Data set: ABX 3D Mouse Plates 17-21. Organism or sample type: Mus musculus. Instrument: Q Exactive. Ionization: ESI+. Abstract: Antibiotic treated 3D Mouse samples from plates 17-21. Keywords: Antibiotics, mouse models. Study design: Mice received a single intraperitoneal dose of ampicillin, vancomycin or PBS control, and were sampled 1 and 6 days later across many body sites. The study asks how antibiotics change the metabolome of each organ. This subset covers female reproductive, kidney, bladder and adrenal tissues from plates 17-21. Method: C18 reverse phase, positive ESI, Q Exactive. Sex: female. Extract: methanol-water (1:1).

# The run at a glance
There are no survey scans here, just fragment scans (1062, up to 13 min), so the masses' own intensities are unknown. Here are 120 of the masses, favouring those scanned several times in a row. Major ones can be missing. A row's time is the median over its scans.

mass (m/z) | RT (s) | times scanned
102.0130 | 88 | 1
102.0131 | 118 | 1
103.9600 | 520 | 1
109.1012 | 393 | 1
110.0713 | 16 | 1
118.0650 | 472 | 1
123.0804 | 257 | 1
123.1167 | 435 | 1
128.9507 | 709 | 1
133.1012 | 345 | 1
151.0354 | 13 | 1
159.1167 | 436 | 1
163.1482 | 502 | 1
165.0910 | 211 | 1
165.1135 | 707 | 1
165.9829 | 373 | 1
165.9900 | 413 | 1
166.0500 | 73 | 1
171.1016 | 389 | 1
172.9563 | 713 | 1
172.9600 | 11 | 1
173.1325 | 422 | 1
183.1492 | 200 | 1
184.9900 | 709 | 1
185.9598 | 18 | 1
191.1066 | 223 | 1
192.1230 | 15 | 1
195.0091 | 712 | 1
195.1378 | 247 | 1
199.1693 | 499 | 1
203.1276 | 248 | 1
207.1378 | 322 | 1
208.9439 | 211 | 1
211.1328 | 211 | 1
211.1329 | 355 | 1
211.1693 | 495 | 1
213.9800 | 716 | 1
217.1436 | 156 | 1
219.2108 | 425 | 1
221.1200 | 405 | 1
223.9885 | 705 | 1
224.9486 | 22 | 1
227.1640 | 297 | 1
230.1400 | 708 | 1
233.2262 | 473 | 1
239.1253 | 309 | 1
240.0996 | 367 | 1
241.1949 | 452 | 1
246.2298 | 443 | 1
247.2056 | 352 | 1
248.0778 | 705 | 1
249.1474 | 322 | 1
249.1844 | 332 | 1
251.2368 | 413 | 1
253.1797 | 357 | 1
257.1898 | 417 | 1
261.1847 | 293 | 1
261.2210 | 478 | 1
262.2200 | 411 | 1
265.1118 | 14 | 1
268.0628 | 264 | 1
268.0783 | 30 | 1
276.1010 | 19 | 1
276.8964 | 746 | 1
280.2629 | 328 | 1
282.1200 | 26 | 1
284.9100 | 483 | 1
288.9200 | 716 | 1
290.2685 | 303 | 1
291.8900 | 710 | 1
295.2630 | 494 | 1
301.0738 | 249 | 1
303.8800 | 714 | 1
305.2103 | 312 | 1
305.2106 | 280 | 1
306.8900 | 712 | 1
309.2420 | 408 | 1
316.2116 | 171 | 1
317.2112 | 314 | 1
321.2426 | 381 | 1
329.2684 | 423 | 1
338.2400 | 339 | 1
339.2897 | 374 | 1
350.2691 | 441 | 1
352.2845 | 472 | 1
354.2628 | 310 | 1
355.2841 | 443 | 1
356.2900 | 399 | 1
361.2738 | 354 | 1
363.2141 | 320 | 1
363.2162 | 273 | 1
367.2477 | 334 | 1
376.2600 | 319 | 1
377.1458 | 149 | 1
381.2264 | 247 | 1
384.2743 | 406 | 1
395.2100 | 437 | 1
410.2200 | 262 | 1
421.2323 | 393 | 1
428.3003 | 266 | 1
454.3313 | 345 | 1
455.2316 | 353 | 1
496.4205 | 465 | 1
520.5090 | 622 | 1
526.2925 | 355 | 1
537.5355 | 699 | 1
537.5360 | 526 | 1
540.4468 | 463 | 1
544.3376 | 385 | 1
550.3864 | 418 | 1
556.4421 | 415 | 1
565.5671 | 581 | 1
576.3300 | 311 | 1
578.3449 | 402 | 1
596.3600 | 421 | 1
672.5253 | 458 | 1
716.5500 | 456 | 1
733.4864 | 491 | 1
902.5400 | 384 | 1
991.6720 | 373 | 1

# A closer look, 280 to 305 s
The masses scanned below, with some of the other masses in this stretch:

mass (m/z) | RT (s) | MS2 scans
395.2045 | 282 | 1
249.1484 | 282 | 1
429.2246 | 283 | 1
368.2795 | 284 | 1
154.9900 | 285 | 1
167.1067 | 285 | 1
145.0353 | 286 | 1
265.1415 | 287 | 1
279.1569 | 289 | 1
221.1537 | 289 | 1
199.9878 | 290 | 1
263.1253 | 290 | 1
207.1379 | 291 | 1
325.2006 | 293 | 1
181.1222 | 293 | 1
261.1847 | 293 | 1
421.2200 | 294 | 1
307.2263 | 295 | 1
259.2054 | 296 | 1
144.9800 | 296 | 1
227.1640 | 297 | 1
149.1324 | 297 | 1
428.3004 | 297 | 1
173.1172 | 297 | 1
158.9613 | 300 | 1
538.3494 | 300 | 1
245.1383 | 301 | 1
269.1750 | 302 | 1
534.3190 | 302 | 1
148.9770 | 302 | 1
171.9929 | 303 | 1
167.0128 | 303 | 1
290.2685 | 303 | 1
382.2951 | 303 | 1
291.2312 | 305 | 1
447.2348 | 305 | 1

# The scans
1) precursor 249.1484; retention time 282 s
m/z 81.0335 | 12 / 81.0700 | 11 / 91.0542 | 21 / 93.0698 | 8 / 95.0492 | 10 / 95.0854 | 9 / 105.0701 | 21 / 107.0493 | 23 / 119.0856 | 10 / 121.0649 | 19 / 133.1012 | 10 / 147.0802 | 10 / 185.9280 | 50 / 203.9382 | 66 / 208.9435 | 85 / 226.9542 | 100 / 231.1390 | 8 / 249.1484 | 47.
Ion formula probably C15H21O3+. The call may need more than this one scan. Much of the strong signal is not assigned to this ion.

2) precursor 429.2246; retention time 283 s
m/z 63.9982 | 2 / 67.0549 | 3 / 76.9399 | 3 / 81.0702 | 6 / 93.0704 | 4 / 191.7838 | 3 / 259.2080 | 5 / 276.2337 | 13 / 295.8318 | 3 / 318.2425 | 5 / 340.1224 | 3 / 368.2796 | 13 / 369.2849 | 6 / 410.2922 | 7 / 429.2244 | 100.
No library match. No confident formula. Small ions: 93.0704 C7H9+, 81.0702 C6H9+.

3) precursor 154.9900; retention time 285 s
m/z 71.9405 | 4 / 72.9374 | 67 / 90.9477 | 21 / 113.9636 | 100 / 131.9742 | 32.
Reads as inorganic or metal-containing ion.

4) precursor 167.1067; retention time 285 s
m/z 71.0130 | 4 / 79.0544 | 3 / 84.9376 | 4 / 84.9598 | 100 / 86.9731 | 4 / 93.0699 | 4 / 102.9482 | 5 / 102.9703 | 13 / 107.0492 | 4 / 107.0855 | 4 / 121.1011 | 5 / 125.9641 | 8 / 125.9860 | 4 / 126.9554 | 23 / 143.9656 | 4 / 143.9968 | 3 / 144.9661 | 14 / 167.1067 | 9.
Ion formula probably C10H15O2+. The call may need more than this one scan. Much of the strong signal is not assigned to this ion.

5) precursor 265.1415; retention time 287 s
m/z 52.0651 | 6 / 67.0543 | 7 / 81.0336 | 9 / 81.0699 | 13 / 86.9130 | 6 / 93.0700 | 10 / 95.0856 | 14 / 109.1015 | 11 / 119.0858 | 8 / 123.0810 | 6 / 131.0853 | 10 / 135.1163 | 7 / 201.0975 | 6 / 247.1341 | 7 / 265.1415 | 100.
Ion formula probably C13H22NaO4+. This ion alone may not settle the call.
Peak assignments: m/z 67.0543 C5H7+; m/z 81.0336 C5H5O+; m/z 81.0699 C6H9+; m/z 93.0700 C7H9+; m/z 95.0856 C7H11+; m/z 109.1015 C8H13+; m/z 119.0858 C9H11+; m/z 123.0810 C8H11O+; m/z 131.0853 C10H11+; m/z 135.1163 C10H15+; m/z 265.1415 C13H22NaO4+ precursor

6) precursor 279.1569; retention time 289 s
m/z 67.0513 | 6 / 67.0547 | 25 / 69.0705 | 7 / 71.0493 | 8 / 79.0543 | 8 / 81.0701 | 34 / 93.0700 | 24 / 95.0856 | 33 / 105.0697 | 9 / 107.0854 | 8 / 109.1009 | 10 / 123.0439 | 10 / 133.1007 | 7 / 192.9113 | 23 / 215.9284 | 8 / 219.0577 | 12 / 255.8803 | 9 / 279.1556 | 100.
Ion formula probably C14H24NaO4+. A better scan would help confirm this.
Peak assignments: m/z 67.0547 C5H7+; m/z 69.0705 C5H9+; m/z 71.0493 C4H7O+; m/z 79.0543 C6H7+; m/z 81.0701 C6H9+; m/z 93.0700 C7H9+; m/z 95.0856 C7H11+; m/z 105.0697 C8H9+; m/z 107.0854 C8H11+; m/z 109.1009 C8H13+; m/z 123.0439 C7H7O2+; m/z 133.1007 C10H13+; m/z 279.1556 C14H24NaO4+ precursor

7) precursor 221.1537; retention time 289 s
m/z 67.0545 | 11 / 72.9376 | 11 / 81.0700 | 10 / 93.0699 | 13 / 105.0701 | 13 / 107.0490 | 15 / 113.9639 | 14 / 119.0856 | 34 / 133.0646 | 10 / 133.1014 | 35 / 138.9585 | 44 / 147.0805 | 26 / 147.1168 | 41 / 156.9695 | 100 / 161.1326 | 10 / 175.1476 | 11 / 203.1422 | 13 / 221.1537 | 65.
Composition C14H21O2+; not identified further.
Possible structures for C14H20O2 [M+H]+ (probability): (4-methyl-8-methylidene-2-adamantyl) acetate, C=C1C2CC3CC1C(OC(C)=O)C(C2)C3C, p=0.05; 2-[3]-ladderane ethanoic acid, O=C(O)CC1CCC2C(C1)C1C3CCC3C21, p=0.05; none of these, p=0.90
Peak assignments: m/z 67.0545 C5H7+; m/z 81.0700 C6H9+; m/z 93.0699 C7H9+; m/z 105.0701 C8H9+; m/z 107.0490 C7H7O+; m/z 119.0856 C9H11+; m/z 133.0646 C9H9O+ (C5H12O lost); m/z 133.1014 C10H13+ (C4H8O2 lost); m/z 147.0805 C10H11O+ (C4H10O lost); m/z 147.1168 C11H15+ (C3H6O2 lost); m/z 161.1326 C12H17+ (C2H4O2 lost); m/z 175.1476 C13H19+ (CH2O2 lost); m/z 203.1422 C14H19O+ (H2O lost); m/z 221.1537 C14H21O2+ precursor

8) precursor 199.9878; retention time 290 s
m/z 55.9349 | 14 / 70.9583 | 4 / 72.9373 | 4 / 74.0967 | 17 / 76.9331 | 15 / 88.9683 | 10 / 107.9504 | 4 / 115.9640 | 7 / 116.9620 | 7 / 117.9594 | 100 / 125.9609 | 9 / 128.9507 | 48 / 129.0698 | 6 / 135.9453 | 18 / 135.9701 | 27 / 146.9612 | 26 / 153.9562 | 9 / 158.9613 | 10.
Reads as inorganic or metal-containing ion.

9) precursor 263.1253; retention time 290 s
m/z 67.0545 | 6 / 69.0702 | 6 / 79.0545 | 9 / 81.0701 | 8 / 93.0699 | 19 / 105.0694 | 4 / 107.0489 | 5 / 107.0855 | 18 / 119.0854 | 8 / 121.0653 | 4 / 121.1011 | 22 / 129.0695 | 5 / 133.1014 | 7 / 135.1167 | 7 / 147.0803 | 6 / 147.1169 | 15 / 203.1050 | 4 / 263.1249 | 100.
Composition C13H20NaO4+; not identified further. This ion alone may not settle the call.
Peak assignments: m/z 67.0545 C5H7+; m/z 69.0702 C5H9+; m/z 79.0545 C6H7+; m/z 81.0701 C6H9+; m/z 93.0699 C7H9+; m/z 105.0694 C8H9+; m/z 107.0489 C7H7O+; m/z 107.0855 C8H11+; m/z 119.0854 C9H11+; m/z 121.0653 C8H9O+; m/z 121.1011 C9H13+; m/z 129.0695 C10H9+; m/z 133.1014 C10H13+; m/z 135.1167 C10H15+; m/z 147.0803 C10H11O+; m/z 147.1169 C11H15+; m/z 203.1050 C11H16NaO2+ (C2H4O2 lost); m/z 263.1249 C13H20NaO4+ precursor

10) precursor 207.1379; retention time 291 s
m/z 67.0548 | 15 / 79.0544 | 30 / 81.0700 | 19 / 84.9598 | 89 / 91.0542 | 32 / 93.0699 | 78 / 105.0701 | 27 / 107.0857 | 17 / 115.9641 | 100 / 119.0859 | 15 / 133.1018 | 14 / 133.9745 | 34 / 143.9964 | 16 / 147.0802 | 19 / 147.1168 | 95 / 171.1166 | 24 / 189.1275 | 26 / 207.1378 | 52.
Composition C13H19O2+; not identified further.
Peak assignments: m/z 67.0548 C5H7+; m/z 79.0544 C6H7+; m/z 81.0700 C6H9+; m/z 91.0542 C7H7+; m/z 93.0699 C7H9+; m/z 105.0701 C8H9+; m/z 107.0857 C8H11+; m/z 119.0859 C9H11+ (C4H8O2 lost); m/z 133.1018 C10H13+ (C3H6O2 lost); m/z 147.0802 C10H11O+ (C3H8O lost); m/z 147.1168 C11H15+ (C2H4O2 lost); m/z 171.1166 C13H15+ (2 H2O lost); m/z 189.1275 C13H17O+ (H2O lost); m/z 207.1378 C13H19O2+ precursor

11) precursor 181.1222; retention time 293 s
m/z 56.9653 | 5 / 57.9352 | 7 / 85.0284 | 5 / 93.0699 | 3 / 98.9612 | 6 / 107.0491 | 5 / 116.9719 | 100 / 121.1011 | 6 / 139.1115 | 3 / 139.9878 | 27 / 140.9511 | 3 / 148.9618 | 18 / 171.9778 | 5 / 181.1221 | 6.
Composition C11H17O2+; not identified further. This ion alone may not settle the call. Much of the strong signal is not assigned to this ion.

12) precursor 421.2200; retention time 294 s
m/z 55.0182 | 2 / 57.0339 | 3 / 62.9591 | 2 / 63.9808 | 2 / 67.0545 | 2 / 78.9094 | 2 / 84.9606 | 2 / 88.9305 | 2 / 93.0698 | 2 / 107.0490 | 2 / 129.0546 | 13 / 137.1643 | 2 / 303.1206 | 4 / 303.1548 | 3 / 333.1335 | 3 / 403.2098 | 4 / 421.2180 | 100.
Ion formula probably C21H34NaO7+.
Peak assignments: m/z 55.0182 C3H3O+; m/z 57.0339 C3H5O+; m/z 67.0545 C5H7+; m/z 93.0698 C7H9+; m/z 107.0490 C7H7O+; m/z 129.0546 C6H9O3+; m/z 303.1206 C15H20NaO5+; m/z 403.2098 C21H32NaO6+ (H2O lost); m/z 421.2180 C21H34NaO7+ precursor

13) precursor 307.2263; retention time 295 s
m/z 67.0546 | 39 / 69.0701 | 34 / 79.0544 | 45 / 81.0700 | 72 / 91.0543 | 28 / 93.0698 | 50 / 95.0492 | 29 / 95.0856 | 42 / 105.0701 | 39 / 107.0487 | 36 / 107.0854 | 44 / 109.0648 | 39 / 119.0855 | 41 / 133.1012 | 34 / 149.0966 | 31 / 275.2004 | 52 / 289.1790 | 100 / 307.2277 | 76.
Composition C19H31O3+; not identified further.
Possible structures for C19H30O3 [M+H]+ (probability): CCC=CCC1C(=O)C=CC1CCCCCCCC(=O)OC, p=0.10; none of these, p=0.90
Peak assignments: m/z 67.0546 C5H7+; m/z 69.0701 C5H9+; m/z 79.0544 C6H7+; m/z 81.0700 C6H9+; m/z 91.0543 C7H7+; m/z 93.0698 C7H9+; m/z 95.0492 C6H7O+; m/z 95.0856 C7H11+; m/z 105.0701 C8H9+; m/z 107.0487 C7H7O+; m/z 107.0854 C8H11+; m/z 109.0648 C7H9O+; m/z 119.0855 C9H11+; m/z 133.1012 C10H13+; m/z 149.0966 C10H13O+; m/z 275.2004 C18H27O2+ (CH4O lost); m/z 307.2277 C19H31O3+ precursor

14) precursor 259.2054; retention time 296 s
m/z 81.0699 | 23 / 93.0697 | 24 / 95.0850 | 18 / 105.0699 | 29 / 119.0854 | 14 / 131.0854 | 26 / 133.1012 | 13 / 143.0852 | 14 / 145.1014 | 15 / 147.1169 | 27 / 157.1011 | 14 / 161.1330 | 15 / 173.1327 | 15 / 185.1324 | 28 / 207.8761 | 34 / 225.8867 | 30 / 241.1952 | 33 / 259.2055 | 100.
Composition C18H27O+; not identified further.
Peak assignments: m/z 81.0699 C6H9+; m/z 93.0697 C7H9+; m/z 95.0850 C7H11+; m/z 105.0699 C8H9+; m/z 119.0854 C9H11+; m/z 131.0854 C10H11+; m/z 133.1012 C10H13+; m/z 143.0852 C11H11+; m/z 145.1014 C11H13+; m/z 147.1169 C11H15+; m/z 157.1011 C12H13+; m/z 161.1330 C12H17+ (C6H10O lost); m/z 173.1327 C13H17+ (C5H10O lost); m/z 185.1324 C14H17+ (C4H10O lost); m/z 241.1952 C18H25+ (H2O lost); m/z 259.2055 C18H27O+ precursor

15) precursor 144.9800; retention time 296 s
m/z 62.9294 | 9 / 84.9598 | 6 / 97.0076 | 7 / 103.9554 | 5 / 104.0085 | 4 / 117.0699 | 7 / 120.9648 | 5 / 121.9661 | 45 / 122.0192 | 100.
Reads as inorganic or metal-containing ion.

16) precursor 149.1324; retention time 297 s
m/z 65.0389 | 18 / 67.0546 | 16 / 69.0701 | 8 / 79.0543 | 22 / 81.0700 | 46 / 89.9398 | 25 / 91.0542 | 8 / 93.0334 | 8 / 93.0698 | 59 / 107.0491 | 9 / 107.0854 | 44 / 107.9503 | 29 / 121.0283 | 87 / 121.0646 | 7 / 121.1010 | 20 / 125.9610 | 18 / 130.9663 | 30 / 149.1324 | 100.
Likely formula C11H18O ([M+H-H2O]+, ion C11H17+). A better scan would help confirm this.
Peak assignments: m/z 65.0389 C5H5+ (C6H12 lost); m/z 67.0546 C5H7+ (C6H10 lost); m/z 69.0701 C5H9+ (C6H8 lost); m/z 79.0543 C6H7+ (C5H10 lost); m/z 81.0700 C6H9+ (C5H8 lost); m/z 91.0542 C7H7+ (C4H10 lost); m/z 93.0698 C7H9+ (C4H8 lost); m/z 107.0854 C8H11+ (C3H6 lost); m/z 121.1010 C9H13+ (C2H4 lost); m/z 149.1324 C11H17+ precursor

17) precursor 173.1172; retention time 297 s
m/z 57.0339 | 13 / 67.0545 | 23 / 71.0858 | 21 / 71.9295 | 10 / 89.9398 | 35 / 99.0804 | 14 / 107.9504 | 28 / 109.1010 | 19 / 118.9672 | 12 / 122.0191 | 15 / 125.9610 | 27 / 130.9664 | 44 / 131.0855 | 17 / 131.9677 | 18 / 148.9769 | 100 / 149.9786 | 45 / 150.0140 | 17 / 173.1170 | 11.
Composition C9H17O3+; not identified further. A better scan would help confirm this. Much of the strong signal is not assigned to this ion.

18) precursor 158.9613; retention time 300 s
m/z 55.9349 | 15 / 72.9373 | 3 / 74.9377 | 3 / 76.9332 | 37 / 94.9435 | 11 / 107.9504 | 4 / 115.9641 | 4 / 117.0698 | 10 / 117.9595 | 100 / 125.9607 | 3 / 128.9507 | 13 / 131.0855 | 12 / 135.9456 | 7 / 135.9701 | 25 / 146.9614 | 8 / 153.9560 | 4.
Reads as salt cluster ion.

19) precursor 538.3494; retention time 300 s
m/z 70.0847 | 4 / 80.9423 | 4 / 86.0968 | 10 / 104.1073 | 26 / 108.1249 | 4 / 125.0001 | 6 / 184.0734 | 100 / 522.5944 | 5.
Likely the lipid LPC 18:1;O (C26H52NO8P, [M+H]+).
Peak assignments: m/z 86.0968 C5H12N+; m/z 104.1073 C5H14NO+; m/z 125.0001 C2H6O4P+; m/z 184.0734 C5H15NO4P+

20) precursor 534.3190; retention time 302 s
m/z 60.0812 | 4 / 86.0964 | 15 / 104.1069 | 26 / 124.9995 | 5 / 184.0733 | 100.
Likely the lipid PC 18:2 (C26H48NO8P, [M+H]+).
Peak assignments: m/z 86.0964 C5H12N+; m/z 104.1069 C5H14NO+; m/z 124.9995 C2H6O4P+; m/z 184.0733 C5H15NO4P+

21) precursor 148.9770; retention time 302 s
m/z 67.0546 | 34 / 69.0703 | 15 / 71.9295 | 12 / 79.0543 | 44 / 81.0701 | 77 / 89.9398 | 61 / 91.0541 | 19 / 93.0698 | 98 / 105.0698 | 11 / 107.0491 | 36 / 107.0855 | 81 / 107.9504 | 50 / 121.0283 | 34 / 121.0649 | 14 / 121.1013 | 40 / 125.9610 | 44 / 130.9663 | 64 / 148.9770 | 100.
Probably not a sample metabolite as such: iron adduct ion, FeC2H7NO3+.

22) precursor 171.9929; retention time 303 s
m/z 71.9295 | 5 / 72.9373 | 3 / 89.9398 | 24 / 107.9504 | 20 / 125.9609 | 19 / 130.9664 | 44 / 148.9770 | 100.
Reads as inorganic or metal-containing ion.

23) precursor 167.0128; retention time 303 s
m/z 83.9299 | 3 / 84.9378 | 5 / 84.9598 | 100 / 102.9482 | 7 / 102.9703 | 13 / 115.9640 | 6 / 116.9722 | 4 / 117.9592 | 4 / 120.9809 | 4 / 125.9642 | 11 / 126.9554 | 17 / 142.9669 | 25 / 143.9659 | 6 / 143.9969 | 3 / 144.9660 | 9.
Reads as inorganic or metal-containing ion.

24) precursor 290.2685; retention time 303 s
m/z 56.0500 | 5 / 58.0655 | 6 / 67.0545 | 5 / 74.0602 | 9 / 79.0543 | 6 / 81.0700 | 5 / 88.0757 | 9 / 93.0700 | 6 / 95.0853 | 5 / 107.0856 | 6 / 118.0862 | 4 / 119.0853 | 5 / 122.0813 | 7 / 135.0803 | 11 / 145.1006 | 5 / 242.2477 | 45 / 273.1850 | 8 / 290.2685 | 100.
Ion formula probably C16H36NO3+.
Peak assignments: m/z 56.0500 C3H6N+; m/z 58.0655 C3H8N+; m/z 67.0545 C5H7+; m/z 74.0602 C3H8NO+; m/z 79.0543 C6H7+; m/z 81.0700 C6H9+; m/z 88.0757 C4H10NO+; m/z 93.0700 C7H9+; m/z 95.0853 C7H11+; m/z 107.0856 C8H11+; m/z 118.0862 C5H12NO2+; m/z 119.0853 C9H11+; m/z 122.0813 C4H12NO3+; m/z 242.2477 C15H32NO+ (CH4O2 lost); m/z 290.2685 C16H36NO3+ precursor

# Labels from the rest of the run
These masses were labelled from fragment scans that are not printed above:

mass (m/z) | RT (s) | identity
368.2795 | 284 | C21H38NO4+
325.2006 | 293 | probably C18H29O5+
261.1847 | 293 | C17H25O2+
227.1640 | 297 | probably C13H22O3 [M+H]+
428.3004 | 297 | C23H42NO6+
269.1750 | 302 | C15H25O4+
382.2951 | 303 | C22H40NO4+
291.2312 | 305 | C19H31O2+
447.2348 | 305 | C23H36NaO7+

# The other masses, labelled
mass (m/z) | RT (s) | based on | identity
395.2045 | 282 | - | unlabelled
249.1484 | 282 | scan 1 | tentatively C15H21O3+ (the spectrum may be mixed)
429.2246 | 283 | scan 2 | unlabelled
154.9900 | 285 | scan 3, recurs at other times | probably an inorganic or metal-containing ion (perhaps background, or a peak's tail)
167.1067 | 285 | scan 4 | tentatively C10H15O2+ (the spectrum may be mixed)
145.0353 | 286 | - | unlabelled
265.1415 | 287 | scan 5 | tentatively C13H22NaO4+
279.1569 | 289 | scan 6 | tentatively C14H24NaO4+
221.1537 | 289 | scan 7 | C14H21O2+
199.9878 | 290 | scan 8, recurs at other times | probably an inorganic or metal-containing ion (perhaps background, or a peak's tail)
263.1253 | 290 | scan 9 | probably C13H20NaO4+
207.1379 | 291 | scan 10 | C13H19O2+
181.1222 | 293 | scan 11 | probably C11H17O2+ (the spectrum may be mixed)
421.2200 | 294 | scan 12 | tentatively C21H34NaO7+
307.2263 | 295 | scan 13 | C19H31O3+
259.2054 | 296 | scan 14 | C18H27O+
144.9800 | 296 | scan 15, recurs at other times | probably an inorganic or metal-containing ion (perhaps background, or a peak's tail)
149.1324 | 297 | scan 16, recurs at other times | probably C11H18O [M+H-H2O]+ (perhaps background, or a peak's tail)
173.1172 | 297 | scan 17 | probably C9H17O3+ (the spectrum may be mixed)
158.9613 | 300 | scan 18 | probably a salt cluster ion
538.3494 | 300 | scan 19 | likely LPC 18:1;O, C26H52NO8P [M+H]+
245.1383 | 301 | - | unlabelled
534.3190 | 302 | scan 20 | likely PC 18:2, C26H48NO8P [M+H]+
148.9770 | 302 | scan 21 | probably an iron adduct ion
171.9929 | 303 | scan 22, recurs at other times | probably an inorganic or metal-containing ion (perhaps background, or a peak's tail)
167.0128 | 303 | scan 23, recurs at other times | probably an inorganic or metal-containing ion (perhaps background, or a peak's tail)
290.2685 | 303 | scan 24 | tentatively C16H36NO3+